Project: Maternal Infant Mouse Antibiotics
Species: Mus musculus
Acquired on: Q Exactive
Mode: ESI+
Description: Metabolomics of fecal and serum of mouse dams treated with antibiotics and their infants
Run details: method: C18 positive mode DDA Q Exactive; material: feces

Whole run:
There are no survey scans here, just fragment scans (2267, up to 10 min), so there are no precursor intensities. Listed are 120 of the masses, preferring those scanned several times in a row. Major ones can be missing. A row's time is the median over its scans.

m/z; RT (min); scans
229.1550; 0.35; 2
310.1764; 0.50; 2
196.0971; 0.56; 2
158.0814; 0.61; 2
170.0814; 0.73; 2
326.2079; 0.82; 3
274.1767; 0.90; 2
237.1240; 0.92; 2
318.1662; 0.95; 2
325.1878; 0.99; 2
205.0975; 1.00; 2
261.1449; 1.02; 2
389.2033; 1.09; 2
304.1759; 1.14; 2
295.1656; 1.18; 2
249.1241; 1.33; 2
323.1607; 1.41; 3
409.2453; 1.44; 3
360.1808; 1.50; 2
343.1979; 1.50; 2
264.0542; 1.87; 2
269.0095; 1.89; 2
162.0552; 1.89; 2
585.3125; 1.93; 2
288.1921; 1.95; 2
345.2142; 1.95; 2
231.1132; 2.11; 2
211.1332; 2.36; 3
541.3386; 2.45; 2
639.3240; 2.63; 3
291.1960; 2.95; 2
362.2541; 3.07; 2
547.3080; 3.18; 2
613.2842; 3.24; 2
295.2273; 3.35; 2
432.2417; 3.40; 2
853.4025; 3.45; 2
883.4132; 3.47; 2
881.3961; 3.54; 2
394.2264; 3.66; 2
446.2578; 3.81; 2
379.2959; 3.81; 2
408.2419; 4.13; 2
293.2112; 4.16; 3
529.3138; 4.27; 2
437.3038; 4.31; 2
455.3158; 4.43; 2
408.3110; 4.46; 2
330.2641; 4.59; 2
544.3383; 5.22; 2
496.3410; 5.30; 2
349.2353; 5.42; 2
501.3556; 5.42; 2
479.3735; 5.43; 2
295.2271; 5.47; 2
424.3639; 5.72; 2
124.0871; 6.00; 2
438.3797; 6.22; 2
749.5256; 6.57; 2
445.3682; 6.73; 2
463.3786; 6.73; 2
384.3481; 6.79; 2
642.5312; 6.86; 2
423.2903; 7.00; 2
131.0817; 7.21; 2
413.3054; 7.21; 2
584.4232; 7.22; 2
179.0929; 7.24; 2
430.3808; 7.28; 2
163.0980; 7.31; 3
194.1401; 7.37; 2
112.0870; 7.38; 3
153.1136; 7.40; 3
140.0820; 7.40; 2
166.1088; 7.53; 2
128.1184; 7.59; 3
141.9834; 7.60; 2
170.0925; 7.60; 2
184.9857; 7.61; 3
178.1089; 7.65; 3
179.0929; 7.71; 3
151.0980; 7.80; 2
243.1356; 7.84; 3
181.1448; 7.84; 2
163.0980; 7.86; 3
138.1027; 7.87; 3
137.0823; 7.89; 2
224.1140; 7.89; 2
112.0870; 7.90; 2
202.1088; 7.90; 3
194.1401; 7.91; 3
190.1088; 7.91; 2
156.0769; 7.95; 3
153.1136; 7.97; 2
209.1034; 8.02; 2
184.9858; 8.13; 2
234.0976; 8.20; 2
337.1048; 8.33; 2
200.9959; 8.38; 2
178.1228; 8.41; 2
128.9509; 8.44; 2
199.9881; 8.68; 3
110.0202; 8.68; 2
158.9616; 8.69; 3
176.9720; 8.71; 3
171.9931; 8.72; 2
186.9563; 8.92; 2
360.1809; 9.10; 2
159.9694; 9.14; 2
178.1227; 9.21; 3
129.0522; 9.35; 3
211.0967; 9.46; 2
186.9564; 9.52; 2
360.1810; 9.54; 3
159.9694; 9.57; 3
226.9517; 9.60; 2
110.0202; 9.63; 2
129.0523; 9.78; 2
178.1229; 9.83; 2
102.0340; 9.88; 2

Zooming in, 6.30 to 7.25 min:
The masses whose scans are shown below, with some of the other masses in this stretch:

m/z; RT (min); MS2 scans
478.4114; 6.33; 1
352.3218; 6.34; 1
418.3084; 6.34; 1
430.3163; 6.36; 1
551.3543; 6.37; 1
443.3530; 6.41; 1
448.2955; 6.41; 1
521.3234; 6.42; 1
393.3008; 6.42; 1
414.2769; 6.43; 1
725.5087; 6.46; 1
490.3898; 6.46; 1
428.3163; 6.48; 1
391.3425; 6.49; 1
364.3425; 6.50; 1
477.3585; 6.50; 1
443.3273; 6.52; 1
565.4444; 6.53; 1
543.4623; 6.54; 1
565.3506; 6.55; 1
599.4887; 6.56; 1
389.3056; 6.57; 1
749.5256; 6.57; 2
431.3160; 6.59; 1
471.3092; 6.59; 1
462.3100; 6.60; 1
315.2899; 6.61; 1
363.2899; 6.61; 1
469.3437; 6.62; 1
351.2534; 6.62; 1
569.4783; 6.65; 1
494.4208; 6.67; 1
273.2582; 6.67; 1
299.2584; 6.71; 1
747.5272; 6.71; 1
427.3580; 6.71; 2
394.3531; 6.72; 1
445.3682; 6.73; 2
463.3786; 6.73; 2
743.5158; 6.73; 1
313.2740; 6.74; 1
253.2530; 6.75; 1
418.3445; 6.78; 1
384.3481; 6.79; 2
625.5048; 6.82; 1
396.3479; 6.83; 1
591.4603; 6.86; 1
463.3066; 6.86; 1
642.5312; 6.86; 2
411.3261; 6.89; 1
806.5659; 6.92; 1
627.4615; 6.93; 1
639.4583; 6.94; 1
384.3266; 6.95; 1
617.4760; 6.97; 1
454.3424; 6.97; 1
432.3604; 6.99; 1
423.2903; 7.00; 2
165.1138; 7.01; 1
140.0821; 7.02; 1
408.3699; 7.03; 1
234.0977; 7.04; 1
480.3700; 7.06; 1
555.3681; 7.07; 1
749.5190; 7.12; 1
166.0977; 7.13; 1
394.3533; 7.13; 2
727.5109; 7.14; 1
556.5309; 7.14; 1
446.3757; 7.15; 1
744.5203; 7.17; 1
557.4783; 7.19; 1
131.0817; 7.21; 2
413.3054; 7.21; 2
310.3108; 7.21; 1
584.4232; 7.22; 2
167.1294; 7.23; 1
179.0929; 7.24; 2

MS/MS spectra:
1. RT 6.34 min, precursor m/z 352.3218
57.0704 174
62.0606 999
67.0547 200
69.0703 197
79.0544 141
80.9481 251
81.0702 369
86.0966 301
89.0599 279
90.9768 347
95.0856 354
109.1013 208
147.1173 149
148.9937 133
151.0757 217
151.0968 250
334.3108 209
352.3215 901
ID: Level 3: NAE 20:2 | C22H41NO2 | [M+H]+.
Assigned peaks: 352.3215 = C22H42NO2+ precursor | 334.3108 = C22H40NO+ | 151.0757 = C9H11O2+ | 147.1173 = C11H15+ | 109.1013 = C8H13+ | 95.0856 = C7H11+ | 81.0702 = C6H9+ | 79.0544 = C6H7+ | 69.0703 = C5H9+ | 67.0547 = C5H7+ | 62.0606 = C2H8NO+ | 57.0704 = C4H9+

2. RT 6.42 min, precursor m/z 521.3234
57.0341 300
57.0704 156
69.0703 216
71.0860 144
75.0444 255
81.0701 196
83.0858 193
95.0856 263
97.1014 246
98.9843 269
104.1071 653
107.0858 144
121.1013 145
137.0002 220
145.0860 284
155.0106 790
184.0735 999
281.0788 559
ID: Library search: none. No formula scored well. By mass alone: 145.0860 C7H13O3+, 107.0858 C8H11+, 104.1071 C5H14NO+, 97.1014 C7H13+, 95.0856 C7H11+, 83.0858 C6H11+, 81.0701 C6H9+, 75.0444 C3H7O2+, 71.0860 C5H11+, 69.0703 C5H9+, 57.0704 C4H9+. Commonly read as 104.1071 (choline), though other structures fit.

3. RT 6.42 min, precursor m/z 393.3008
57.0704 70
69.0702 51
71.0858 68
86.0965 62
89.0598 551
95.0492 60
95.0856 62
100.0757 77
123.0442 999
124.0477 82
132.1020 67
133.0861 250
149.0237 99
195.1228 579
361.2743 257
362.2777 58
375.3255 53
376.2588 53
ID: Ion C24H41O4+, likely [M+H]+ of C24H40O4; structure open.
Assigned peaks: 361.2743 = C23H37O3+ | 149.0237 = C8H5O3+ | 123.0442 = C7H7O2+ | 95.0856 = C7H11+ | 95.0492 = C6H7O+ | 71.0858 = C5H11+ | 69.0702 = C5H9+ | 57.0704 = C4H9+

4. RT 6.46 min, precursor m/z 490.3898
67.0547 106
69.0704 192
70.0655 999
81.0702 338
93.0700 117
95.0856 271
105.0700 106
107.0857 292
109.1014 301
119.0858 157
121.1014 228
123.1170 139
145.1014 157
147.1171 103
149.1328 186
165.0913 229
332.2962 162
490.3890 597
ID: Ion formula probably C30H52NO4+.
Candidates for C30H48O4 [M+NH4]+, with the chance of each: Salaspermic acid, CC1C2(O)CCC3C4(C)CCC5(C)C6CC(C)(C(=O)O)CCC6(C)CCC5(C)C4CCC13CO2: 7% | Corosolic acid, CC1CCC2(C(=O)O)CCC3(C)C(=CCC4C5(C)CC(O)C(O)C(C)(C)C5CCC43C)C2C1C: 4% | other: 89%
Assigned peaks: 490.3890 = C30H52NO4+ precursor | 332.2962 = C22H38NO+ | 165.0913 = C10H13O2+ | 149.1328 = C11H17+ | 147.1171 = C11H15+ | 145.1014 = C11H13+ | 123.1170 = C9H15+ | 119.0858 = C9H11+ | 109.1014 = C8H13+ | 107.0857 = C8H11+ | 105.0700 = C8H9+ | 95.0856 = C7H11+ | 93.0700 = C7H9+ | 81.0702 = C6H9+ | 70.0655 = C4H8N+ | 69.0704 = C5H9+ | 67.0547 = C5H7+

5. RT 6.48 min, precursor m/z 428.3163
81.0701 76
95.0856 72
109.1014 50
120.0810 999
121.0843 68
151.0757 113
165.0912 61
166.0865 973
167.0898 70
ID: Ion C27H42NO3+, likely [M+H]+ of C27H41NO3; structure open.
Assigned peaks: 166.0865 = C9H12NO2+ | 165.0912 = C10H13O2+ | 151.0757 = C9H11O2+ | 120.0810 = C8H10N+ | 109.1014 = C8H13+ | 95.0856 = C7H11+ | 81.0701 = C6H9+

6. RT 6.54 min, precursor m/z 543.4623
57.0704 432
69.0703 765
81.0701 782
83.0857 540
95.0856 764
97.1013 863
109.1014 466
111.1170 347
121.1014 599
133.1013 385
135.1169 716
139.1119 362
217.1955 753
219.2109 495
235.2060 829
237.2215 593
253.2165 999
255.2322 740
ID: Formula only (level 4): C32H62O6, [M+H]+.
Assigned peaks: 255.2322 = C16H31O2+ | 253.2165 = C16H29O2+ | 237.2215 = C16H29O+ | 235.2060 = C16H27O+ | 219.2109 = C16H27+ | 217.1955 = C16H25+ | 139.1119 = C9H15O+ | 135.1169 = C10H15+ | 111.1170 = C8H15+ | 109.1014 = C8H13+ | 97.1013 = C7H13+ | 95.0856 = C7H11+ | 83.0857 = C6H11+ | 81.0701 = C6H9+ | 69.0703 = C5H9+ | 57.0704 = C4H9+

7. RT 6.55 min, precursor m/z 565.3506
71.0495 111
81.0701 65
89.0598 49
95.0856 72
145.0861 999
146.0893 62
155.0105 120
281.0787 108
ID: Ion formula probably C28H54O9P+.
Assigned peaks: 281.0787 = C10H18O7P+ | 155.0105 = C3H8O5P+ | 145.0861 = C7H13O3+ | 95.0856 = C7H11+ | 89.0598 = C4H9O2+ | 81.0701 = C6H9+ | 71.0495 = C4H7O+

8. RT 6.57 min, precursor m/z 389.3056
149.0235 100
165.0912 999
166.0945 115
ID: Ion C25H41O3+, likely [M+H]+ of C25H40O3; structure open.
Candidates for C25H40O3 [M+H]+, with the chance of each: CC(=O)C(C)CCCC(C)CCCC1(C)CCc2c(C)c(O)c(C)c(C)c2O1: 45% | CCCCCCCCCCC1(C)CCc2c(C)c(OC(C)=O)c(C)c(C)c2O1: 4% | Cc1c(C)c2c(c(C)c1O)CCC(C)(CCCC(C)CCCC(C)CC=O)O2 (in silico): 3% | other: 48%
Assigned peaks: 165.0912 = C10H13O2+ | 149.0235 = C8H5O3+

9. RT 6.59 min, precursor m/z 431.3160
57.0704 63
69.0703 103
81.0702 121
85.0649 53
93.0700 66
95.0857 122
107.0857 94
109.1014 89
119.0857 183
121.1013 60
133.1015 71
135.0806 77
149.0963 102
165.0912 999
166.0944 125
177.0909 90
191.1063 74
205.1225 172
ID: Composition C27H43O4+; not identified further. May be an in-source fragment.
Assigned peaks: 205.1225 = C13H17O2+ | 191.1063 = C12H15O2+ | 177.0909 = C11H13O2+ | 165.0912 = C10H13O2+ | 149.0963 = C10H13O+ | 135.0806 = C9H11O+ | 119.0857 = C9H11+ | 109.1014 = C8H13+ | 107.0857 = C8H11+ | 95.0857 = C7H11+ | 93.0700 = C7H9+ | 85.0649 = C5H9O+ | 81.0702 = C6H9+ | 69.0703 = C5H9+ | 57.0704 = C4H9+

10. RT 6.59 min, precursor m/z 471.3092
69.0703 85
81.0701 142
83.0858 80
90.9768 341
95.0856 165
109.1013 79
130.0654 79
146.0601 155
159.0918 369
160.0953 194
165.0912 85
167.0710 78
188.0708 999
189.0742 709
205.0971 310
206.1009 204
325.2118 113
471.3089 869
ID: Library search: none. No formula scored well. By mass alone: 167.0710 C9H11O3+, 165.0912 C10H13O2+, 159.0918 C10H11N2+, 130.0654 C9H8N+, 109.1013 C8H13+, 95.0856 C7H11+, 83.0858 C6H11+, 81.0701 C6H9+, 69.0703 C5H9+. Commonly read as 159.0918 (tryptophan immonium), though other structures fit.

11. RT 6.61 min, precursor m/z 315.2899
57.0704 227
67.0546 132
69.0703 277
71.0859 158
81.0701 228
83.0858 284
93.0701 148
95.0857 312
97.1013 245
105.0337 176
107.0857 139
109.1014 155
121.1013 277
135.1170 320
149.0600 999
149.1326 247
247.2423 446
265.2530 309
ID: Ion C19H39O3+, likely [M+H]+ of C19H38O3; structure open.
Candidates for C19H38O3 [M+H]+, with the chance of each: methyl 8-hydroxyoctadecanoate, CCCCCCCCCCC(O)CCCCCCC(=O)OC: 6% | methyl (9R)-9-hydroxyoctadecanoate, CCCCCCCCCC(O)CCCCCCCC(=O)OC: 4% | methyl 13-hydroxyoctadecanoate, CCCCCC(O)CCCCCCCCCCCC(=O)OC: 3% | Octadecanoic acid, 7-hydroxy-, methyl ester, CCCCCCCCCCCC(O)CCCCCC(=O)OC: 3% | other: 84%
Assigned peaks: 265.2530 = C18H33O+ | 247.2423 = C18H31+ | 149.1326 = C11H17+ | 135.1170 = C10H15+ | 109.1014 = C8H13+ | 107.0857 = C8H11+ | 97.1013 = C7H13+ | 95.0857 = C7H11+ | 93.0701 = C7H9+ | 83.0858 = C6H11+ | 81.0701 = C6H9+ | 71.0859 = C5H11+ | 69.0703 = C5H9+ | 67.0546 = C5H7+ | 57.0704 = C4H9+

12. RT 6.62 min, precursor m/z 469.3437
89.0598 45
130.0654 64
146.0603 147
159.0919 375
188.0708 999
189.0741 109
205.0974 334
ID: Composition C29H45N2O3+; not identified further.
Assigned peaks: 205.0974 = C11H13N2O2+ | 188.0708 = C11H10NO2+ | 159.0919 = C10H11N2+ | 146.0603 = C9H8NO+ | 130.0654 = C9H8N+

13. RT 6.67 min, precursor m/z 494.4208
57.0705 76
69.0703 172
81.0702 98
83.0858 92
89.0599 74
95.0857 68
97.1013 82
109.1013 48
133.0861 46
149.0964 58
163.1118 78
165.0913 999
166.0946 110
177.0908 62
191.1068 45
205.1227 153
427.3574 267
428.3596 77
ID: Ion C30H56NO4+, likely [M+NH4]+ of C30H52O4; structure open. Class: Prenol lipids.
Assigned peaks: 427.3574 = C29H47O2+ | 205.1227 = C13H17O2+ | 191.1068 = C12H15O2+ | 177.0908 = C11H13O2+ | 165.0913 = C10H13O2+ | 163.1118 = C11H15O+ | 149.0964 = C10H13O+ | 109.1013 = C8H13+ | 97.1013 = C7H13+ | 95.0857 = C7H11+ | 83.0858 = C6H11+ | 81.0702 = C6H9+ | 69.0703 = C5H9+ | 57.0705 = C4H9+

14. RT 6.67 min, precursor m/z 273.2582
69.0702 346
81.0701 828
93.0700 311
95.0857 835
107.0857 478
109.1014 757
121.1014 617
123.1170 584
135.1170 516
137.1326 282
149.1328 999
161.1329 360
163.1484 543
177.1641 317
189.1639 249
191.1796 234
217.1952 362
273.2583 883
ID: Composition C20H33+; not identified further.
Assigned peaks: 273.2583 = C20H33+ precursor | 217.1952 = C16H25+ | 191.1796 = C14H23+ | 189.1639 = C14H21+ | 177.1641 = C13H21+ | 163.1484 = C12H19+ | 161.1329 = C12H17+ | 149.1328 = C11H17+ | 137.1326 = C10H17+ | 135.1170 = C10H15+ | 123.1170 = C9H15+ | 109.1014 = C8H13+ | 107.0857 = C8H11+ | 95.0857 = C7H11+ | 93.0700 = C7H9+ | 81.0701 = C6H9+ | 69.0702 = C5H9+

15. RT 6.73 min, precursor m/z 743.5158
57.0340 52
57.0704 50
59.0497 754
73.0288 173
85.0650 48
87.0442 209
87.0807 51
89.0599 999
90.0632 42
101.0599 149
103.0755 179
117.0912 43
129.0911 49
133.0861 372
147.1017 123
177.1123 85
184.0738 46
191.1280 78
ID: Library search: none. Tentative formulas, best first: C37H75O14+, score 0.60. If right, neutral C37H74O14, [M+H]+. If C37H75O14+: assigned product ions: 191.1280 C9H19O4+, 177.1123 C8H17O4+, 147.1017 C7H15O3+, 129.0911 C7H13O2+, 117.0912 C6H13O2+, 103.0755 C5H11O2+, 101.0599 C5H9O2+, 89.0599 C4H9O2+, 87.0807 C5H11O+, 87.0442 C4H7O2+, 85.0650 C5H9O+, 73.0288 C3H5O2+, 59.0497 C3H7O+, 57.0704 C4H9+, 57.0340 C3H5O+.

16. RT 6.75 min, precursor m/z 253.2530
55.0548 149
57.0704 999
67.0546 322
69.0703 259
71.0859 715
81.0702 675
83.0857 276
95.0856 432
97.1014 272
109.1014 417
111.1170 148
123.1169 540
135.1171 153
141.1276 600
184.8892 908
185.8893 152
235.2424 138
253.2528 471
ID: Composition C17H33O+; not identified further.
Assigned peaks: 253.2528 = C17H33O+ precursor | 235.2424 = C17H31+ | 141.1276 = C9H17O+ | 135.1171 = C10H15+ | 123.1169 = C9H15+ | 111.1170 = C8H15+ | 109.1014 = C8H13+ | 97.1014 = C7H13+ | 95.0856 = C7H11+ | 83.0857 = C6H11+ | 81.0702 = C6H9+ | 71.0859 = C5H11+ | 69.0703 = C5H9+ | 67.0546 = C5H7+ | 57.0704 = C4H9+ | 55.0548 = C4H7+

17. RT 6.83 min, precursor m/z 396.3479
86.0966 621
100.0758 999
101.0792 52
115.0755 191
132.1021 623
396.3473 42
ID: Composition C24H46NO3+; not identified further.
Assigned peaks: 396.3473 = C24H46NO3+ precursor | 132.1021 = C6H14NO2+ | 115.0755 = C6H11O2+ | 100.0758 = C5H10NO+ | 86.0966 = C5H12N+

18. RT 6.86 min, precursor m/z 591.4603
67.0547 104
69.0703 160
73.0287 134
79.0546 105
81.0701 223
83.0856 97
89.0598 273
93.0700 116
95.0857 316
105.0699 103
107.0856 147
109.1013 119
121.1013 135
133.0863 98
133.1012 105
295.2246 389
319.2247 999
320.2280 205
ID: Ion formula probably C34H64NaO6+. Another ion of the same compound would help confirm this.
Assigned peaks: 319.2247 = C18H32NaO3+ | 295.2246 = C16H32NaO3+ | 109.1013 = C8H13+ | 107.0856 = C8H11+ | 105.0699 = C8H9+ | 95.0857 = C7H11+ | 93.0700 = C7H9+ | 83.0856 = C6H11+ | 81.0701 = C6H9+ | 79.0546 = C6H7+ | 73.0287 = C3H5O2+ | 69.0703 = C5H9+ | 67.0547 = C5H7+

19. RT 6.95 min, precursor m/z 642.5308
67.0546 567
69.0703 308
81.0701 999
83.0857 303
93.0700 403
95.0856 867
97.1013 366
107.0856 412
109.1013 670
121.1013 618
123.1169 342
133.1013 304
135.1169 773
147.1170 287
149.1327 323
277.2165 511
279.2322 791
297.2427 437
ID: Ion formula probably C37H72NO7+.
Assigned peaks: 297.2427 = C18H33O3+ | 279.2322 = C18H31O2+ | 277.2165 = C18H29O2+ | 149.1327 = C11H17+ | 147.1170 = C11H15+ | 135.1169 = C10H15+ | 123.1169 = C9H15+ | 109.1013 = C8H13+ | 107.0856 = C8H11+ | 97.1013 = C7H13+ | 95.0856 = C7H11+ | 93.0700 = C7H9+ | 83.0857 = C6H11+ | 81.0701 = C6H9+ | 69.0703 = C5H9+ | 67.0546 = C5H7+

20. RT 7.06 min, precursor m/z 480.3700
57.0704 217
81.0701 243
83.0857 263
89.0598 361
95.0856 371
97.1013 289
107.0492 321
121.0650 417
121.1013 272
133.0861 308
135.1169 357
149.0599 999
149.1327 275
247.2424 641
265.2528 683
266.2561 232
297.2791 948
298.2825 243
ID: Ion C28H50NO5+, likely [M+NH4]+ of C28H46O5; structure open. This scan alone may not settle the call.
Assigned peaks: 297.2791 = C19H37O2+ | 265.2528 = C18H33O+ | 247.2424 = C18H31+ | 149.1327 = C11H17+ | 149.0599 = C9H9O2+ | 135.1169 = C10H15+ | 121.0650 = C8H9O+ | 107.0492 = C7H7O+ | 97.1013 = C7H13+ | 95.0856 = C7H11+ | 83.0857 = C6H11+ | 81.0701 = C6H9+ | 57.0704 = C4H9+

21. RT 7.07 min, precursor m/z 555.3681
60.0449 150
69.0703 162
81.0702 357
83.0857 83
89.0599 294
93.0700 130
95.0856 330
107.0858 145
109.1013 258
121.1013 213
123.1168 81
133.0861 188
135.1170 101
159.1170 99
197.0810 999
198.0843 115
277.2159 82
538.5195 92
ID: Composition C34H51O6+; not identified further. This scan alone may not settle the call.
Assigned peaks: 277.2159 = C18H29O2+ | 197.0810 = C10H13O4+ | 159.1170 = C12H15+ | 135.1170 = C10H15+ | 123.1168 = C9H15+ | 109.1013 = C8H13+ | 107.0858 = C8H11+ | 95.0856 = C7H11+ | 93.0700 = C7H9+ | 83.0857 = C6H11+ | 81.0702 = C6H9+ | 69.0703 = C5H9+

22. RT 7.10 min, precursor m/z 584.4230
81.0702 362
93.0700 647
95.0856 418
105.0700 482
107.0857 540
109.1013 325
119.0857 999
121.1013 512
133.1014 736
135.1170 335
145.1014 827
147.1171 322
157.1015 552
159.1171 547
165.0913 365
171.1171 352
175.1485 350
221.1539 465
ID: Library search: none. Tentative formulas, best first: C36H59NO3P+, score 0.16. By mass alone: 171.1171 C13H15+, 165.0913 C10H13O2+, 159.1171 C12H15+, 157.1015 C12H13+, 147.1171 C11H15+, 145.1014 C11H13+, 135.1170 C10H15+, 119.0857 C9H11+, 109.1013 C8H13+, 107.0857 C8H11+, 105.0700 C8H9+, 95.0856 C7H11+, 93.0700 C7H9+, 81.0702 C6H9+.

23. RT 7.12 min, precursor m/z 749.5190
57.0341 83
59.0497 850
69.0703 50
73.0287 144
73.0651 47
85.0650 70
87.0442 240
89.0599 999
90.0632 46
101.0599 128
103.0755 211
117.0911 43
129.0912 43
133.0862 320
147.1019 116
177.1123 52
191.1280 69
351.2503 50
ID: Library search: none. Tentative formulas, best first: C43H73O10+, score 0.20; C41H74NaO10+, score 0.14. By mass alone: 147.1019 C7H15O3+, 103.0755 C5H11O2+, 101.0599 C5H9O2+, 89.0599 C4H9O2+, 87.0442 C4H7O2+, 85.0650 C5H9O+, 73.0287 C3H5O2+, 59.0497 C3H7O+. Commonly read as 89.0599 (polyethylene glycol unit), though other structures fit.

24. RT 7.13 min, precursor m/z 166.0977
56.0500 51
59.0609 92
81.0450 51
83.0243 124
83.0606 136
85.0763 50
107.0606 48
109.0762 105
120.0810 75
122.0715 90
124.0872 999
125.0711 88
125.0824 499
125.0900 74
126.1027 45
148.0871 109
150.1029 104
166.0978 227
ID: Ion C8H12N3O+, likely [M+H]+ of C8H11N3O; structure open.
Candidates for C8H11N3O [M+H]+, with the chance of each: N-(2,5-dimethylpyrimidin-4-yl)acetamide, CC(=O)Nc1nc(C)ncc1C (in silico): 9% | CC(=O)Nc1cnc(C)nc1C (in silico): 4% | CC(=O)Nc1nc(C)cnc1C (in silico): 4% | other: 83%
Assigned peaks: 166.0978 = C8H12N3O+ precursor | 148.0871 = C8H10N3+ | 125.0711 = C6H9N2O+ | 124.0872 = C6H10N3+ | 122.0715 = C6H8N3+ | 109.0762 = C6H9N2+ | 107.0606 = C6H7N2+ | 85.0763 = C4H9N2+ | 83.0606 = C4H7N2+ | 83.0243 = C3H3N2O+ | 81.0450 = C4H5N2+ | 59.0609 = C2H7N2+ | 56.0500 = C3H6N+

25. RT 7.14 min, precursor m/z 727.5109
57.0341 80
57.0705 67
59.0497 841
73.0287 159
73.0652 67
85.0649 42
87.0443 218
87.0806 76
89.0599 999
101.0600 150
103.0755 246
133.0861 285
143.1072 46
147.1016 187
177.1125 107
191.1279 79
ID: Ion formula probably C39H71N2O10+. Another ion of the same compound would help confirm this.
Assigned peaks: 191.1279 = C9H19O4+ | 147.1016 = C7H15O3+ | 143.1072 = C8H15O2+ | 103.0755 = C5H11O2+ | 101.0600 = C5H9O2+ | 87.0806 = C5H11O+ | 87.0443 = C4H7O2+ | 85.0649 = C5H9O+ | 73.0652 = C4H9O+ | 73.0287 = C3H5O2+ | 59.0497 = C3H7O+ | 57.0705 = C4H9+ | 57.0341 = C3H5O+

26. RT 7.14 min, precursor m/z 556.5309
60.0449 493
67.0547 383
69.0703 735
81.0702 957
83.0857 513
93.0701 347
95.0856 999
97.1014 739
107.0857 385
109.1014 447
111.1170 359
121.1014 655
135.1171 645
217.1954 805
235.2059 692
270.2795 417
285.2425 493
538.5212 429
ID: Ion C34H70NO4+, likely [M+H]+ of C34H69NO4; structure open.
Assigned peaks: 538.5212 = C34H68NO3+ | 285.2425 = C17H33O3+ | 270.2795 = C17H36NO+ | 235.2059 = C16H27O+ | 217.1954 = C16H25+ | 135.1171 = C10H15+ | 111.1170 = C8H15+ | 109.1014 = C8H13+ | 107.0857 = C8H11+ | 97.1014 = C7H13+ | 95.0856 = C7H11+ | 93.0701 = C7H9+ | 83.0857 = C6H11+ | 81.0702 = C6H9+ | 69.0703 = C5H9+ | 67.0547 = C5H7+ | 60.0449 = C2H6NO+

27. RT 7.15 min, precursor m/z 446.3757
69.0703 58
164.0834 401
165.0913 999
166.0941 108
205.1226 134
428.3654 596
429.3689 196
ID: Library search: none. Tentative formulas, best first: C27H48N3O2+, score 0.55. If right, neutral C27H47N3O2, [M+H]+. If C27H48N3O2+: assigned ions: 428.3654 C27H46N3O+, 205.1226 C13H17O2+, 165.0913 C10H13O2+, 69.0703 C5H9+. Mass differences fit H2O to 428.3654.

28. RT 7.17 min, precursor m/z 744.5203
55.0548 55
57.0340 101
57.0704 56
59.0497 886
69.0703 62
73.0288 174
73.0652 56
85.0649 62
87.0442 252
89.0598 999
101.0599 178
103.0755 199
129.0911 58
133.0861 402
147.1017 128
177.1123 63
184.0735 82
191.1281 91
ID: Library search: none. Tentative formulas, best first: C40H75NO9P+, score 0.09. By mass alone: 147.1017 C7H15O3+, 129.0911 C7H13O2+, 103.0755 C5H11O2+, 101.0599 C5H9O2+, 89.0598 C4H9O2+, 87.0442 C4H7O2+, 85.0649 C5H9O+, 73.0652 C4H9O+, 73.0288 C3H5O2+, 69.0703 C5H9+, 59.0497 C3H7O+, 57.0704 C4H9+, 57.0340 C3H5O+. Commonly read as 89.0598 (polyethylene glycol unit), though other structures fit.

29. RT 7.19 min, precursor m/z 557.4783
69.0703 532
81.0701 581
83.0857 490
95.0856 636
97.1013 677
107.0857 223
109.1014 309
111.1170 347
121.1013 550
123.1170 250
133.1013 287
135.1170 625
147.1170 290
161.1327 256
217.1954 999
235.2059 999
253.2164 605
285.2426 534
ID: C33H65O6+ fits the precursor's mass; [M+H]+ of C33H64O6. Structure not assigned.
Assigned peaks: 285.2426 = C17H33O3+ | 253.2164 = C16H29O2+ | 235.2059 = C16H27O+ | 217.1954 = C16H25+ | 161.1327 = C12H17+ | 147.1170 = C11H15+ | 135.1170 = C10H15+ | 123.1170 = C9H15+ | 111.1170 = C8H15+ | 109.1014 = C8H13+ | 107.0857 = C8H11+ | 97.1013 = C7H13+ | 95.0856 = C7H11+ | 83.0857 = C6H11+ | 81.0701 = C6H9+ | 69.0703 = C5H9+

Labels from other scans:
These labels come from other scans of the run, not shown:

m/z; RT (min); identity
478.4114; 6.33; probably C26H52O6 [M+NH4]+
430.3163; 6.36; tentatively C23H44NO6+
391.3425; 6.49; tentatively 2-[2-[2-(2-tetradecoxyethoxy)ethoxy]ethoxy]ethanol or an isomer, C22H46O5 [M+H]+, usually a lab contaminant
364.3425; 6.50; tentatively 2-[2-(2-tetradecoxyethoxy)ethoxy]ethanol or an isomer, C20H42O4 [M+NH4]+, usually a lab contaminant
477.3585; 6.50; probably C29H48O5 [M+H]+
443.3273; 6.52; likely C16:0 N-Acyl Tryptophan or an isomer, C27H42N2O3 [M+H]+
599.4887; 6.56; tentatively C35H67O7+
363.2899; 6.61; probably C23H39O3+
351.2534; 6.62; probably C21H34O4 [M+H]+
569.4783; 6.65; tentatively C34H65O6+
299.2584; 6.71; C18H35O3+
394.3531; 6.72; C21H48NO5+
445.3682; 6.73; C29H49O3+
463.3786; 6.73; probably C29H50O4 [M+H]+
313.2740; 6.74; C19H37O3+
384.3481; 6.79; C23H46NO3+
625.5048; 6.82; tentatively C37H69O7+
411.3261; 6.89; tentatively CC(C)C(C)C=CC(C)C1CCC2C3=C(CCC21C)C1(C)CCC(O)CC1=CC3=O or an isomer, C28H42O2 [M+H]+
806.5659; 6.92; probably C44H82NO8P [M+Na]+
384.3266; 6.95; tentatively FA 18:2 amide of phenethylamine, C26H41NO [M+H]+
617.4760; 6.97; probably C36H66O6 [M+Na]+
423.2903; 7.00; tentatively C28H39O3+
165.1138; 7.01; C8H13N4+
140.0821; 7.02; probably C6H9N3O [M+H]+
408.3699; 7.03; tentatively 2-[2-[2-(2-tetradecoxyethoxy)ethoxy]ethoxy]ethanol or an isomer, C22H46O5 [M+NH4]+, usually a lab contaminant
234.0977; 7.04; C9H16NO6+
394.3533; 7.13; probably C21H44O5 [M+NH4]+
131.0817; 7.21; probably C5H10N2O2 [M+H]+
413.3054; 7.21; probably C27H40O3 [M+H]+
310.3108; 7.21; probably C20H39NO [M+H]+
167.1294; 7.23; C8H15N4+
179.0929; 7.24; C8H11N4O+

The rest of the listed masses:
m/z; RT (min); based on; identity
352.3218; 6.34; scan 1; NAE 20:2, C22H41NO2 [M+H]+
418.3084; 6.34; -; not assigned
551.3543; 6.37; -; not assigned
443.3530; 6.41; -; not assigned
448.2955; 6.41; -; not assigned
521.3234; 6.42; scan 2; not assigned
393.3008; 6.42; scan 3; probably C24H40O4 [M+H]+
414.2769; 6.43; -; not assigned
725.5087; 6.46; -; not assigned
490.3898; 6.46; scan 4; tentatively C30H52NO4+
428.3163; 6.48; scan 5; probably C27H41NO3 [M+H]+
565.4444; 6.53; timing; probably [M+Na]+ of the molecule that gives 543.4623 (C32H62O6)
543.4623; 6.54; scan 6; probably C32H62O6 [M+H]+
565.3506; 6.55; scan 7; tentatively C28H54O9P+
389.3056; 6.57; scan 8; probably C25H40O3 [M+H]+
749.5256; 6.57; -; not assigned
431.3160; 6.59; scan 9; C27H43O4+
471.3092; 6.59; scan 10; not assigned
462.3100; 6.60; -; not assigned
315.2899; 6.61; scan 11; probably C19H38O3 [M+H]+
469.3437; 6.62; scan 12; C29H45N2O3+
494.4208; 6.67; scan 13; probably C30H52O4 [M+NH4]+
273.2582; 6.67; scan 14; C20H33+
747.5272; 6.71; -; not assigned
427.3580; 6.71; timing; probably [M+H-2H2O]+ of the molecule that gives 463.3786 (C29H50O4)
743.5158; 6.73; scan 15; not assigned
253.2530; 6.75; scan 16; C17H33O+
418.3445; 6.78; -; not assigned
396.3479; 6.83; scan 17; C24H46NO3+
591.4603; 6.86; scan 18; tentatively C34H64NaO6+
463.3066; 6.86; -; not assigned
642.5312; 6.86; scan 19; tentatively C37H72NO7+
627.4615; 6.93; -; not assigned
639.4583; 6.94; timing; probably [M+2Na-H]+ of the molecule that gives 617.4760 (C36H66O6)
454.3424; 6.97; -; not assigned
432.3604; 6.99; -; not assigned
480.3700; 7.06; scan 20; probably C28H46O5 [M+NH4]+
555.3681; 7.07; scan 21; probably C34H51O6+
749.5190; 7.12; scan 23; not assigned
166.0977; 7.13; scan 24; probably C8H11N3O [M+H]+
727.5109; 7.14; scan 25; tentatively C39H71N2O10+
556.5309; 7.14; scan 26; probably C34H69NO4 [M+H]+
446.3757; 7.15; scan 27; not assigned
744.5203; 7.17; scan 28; not assigned
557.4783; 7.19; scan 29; probably C33H64O6 [M+H]+
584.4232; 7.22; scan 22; not assigned

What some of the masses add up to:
- At 6.54 min, 2 masses probably come from one molecule, C32H62O6: 543.4623 [M+H]+ and 565.4444 [M+Na]+.
- At 6.73 min, 2 masses probably come from one molecule, C29H50O4: 463.3786 [M+H]+ and 427.3580 [M+H-2H2O]+.
- At 6.97 min, 2 masses probably come from one molecule, C36H66O6: 617.4760 [M+Na]+ and 639.4583 [M+2Na-H]+.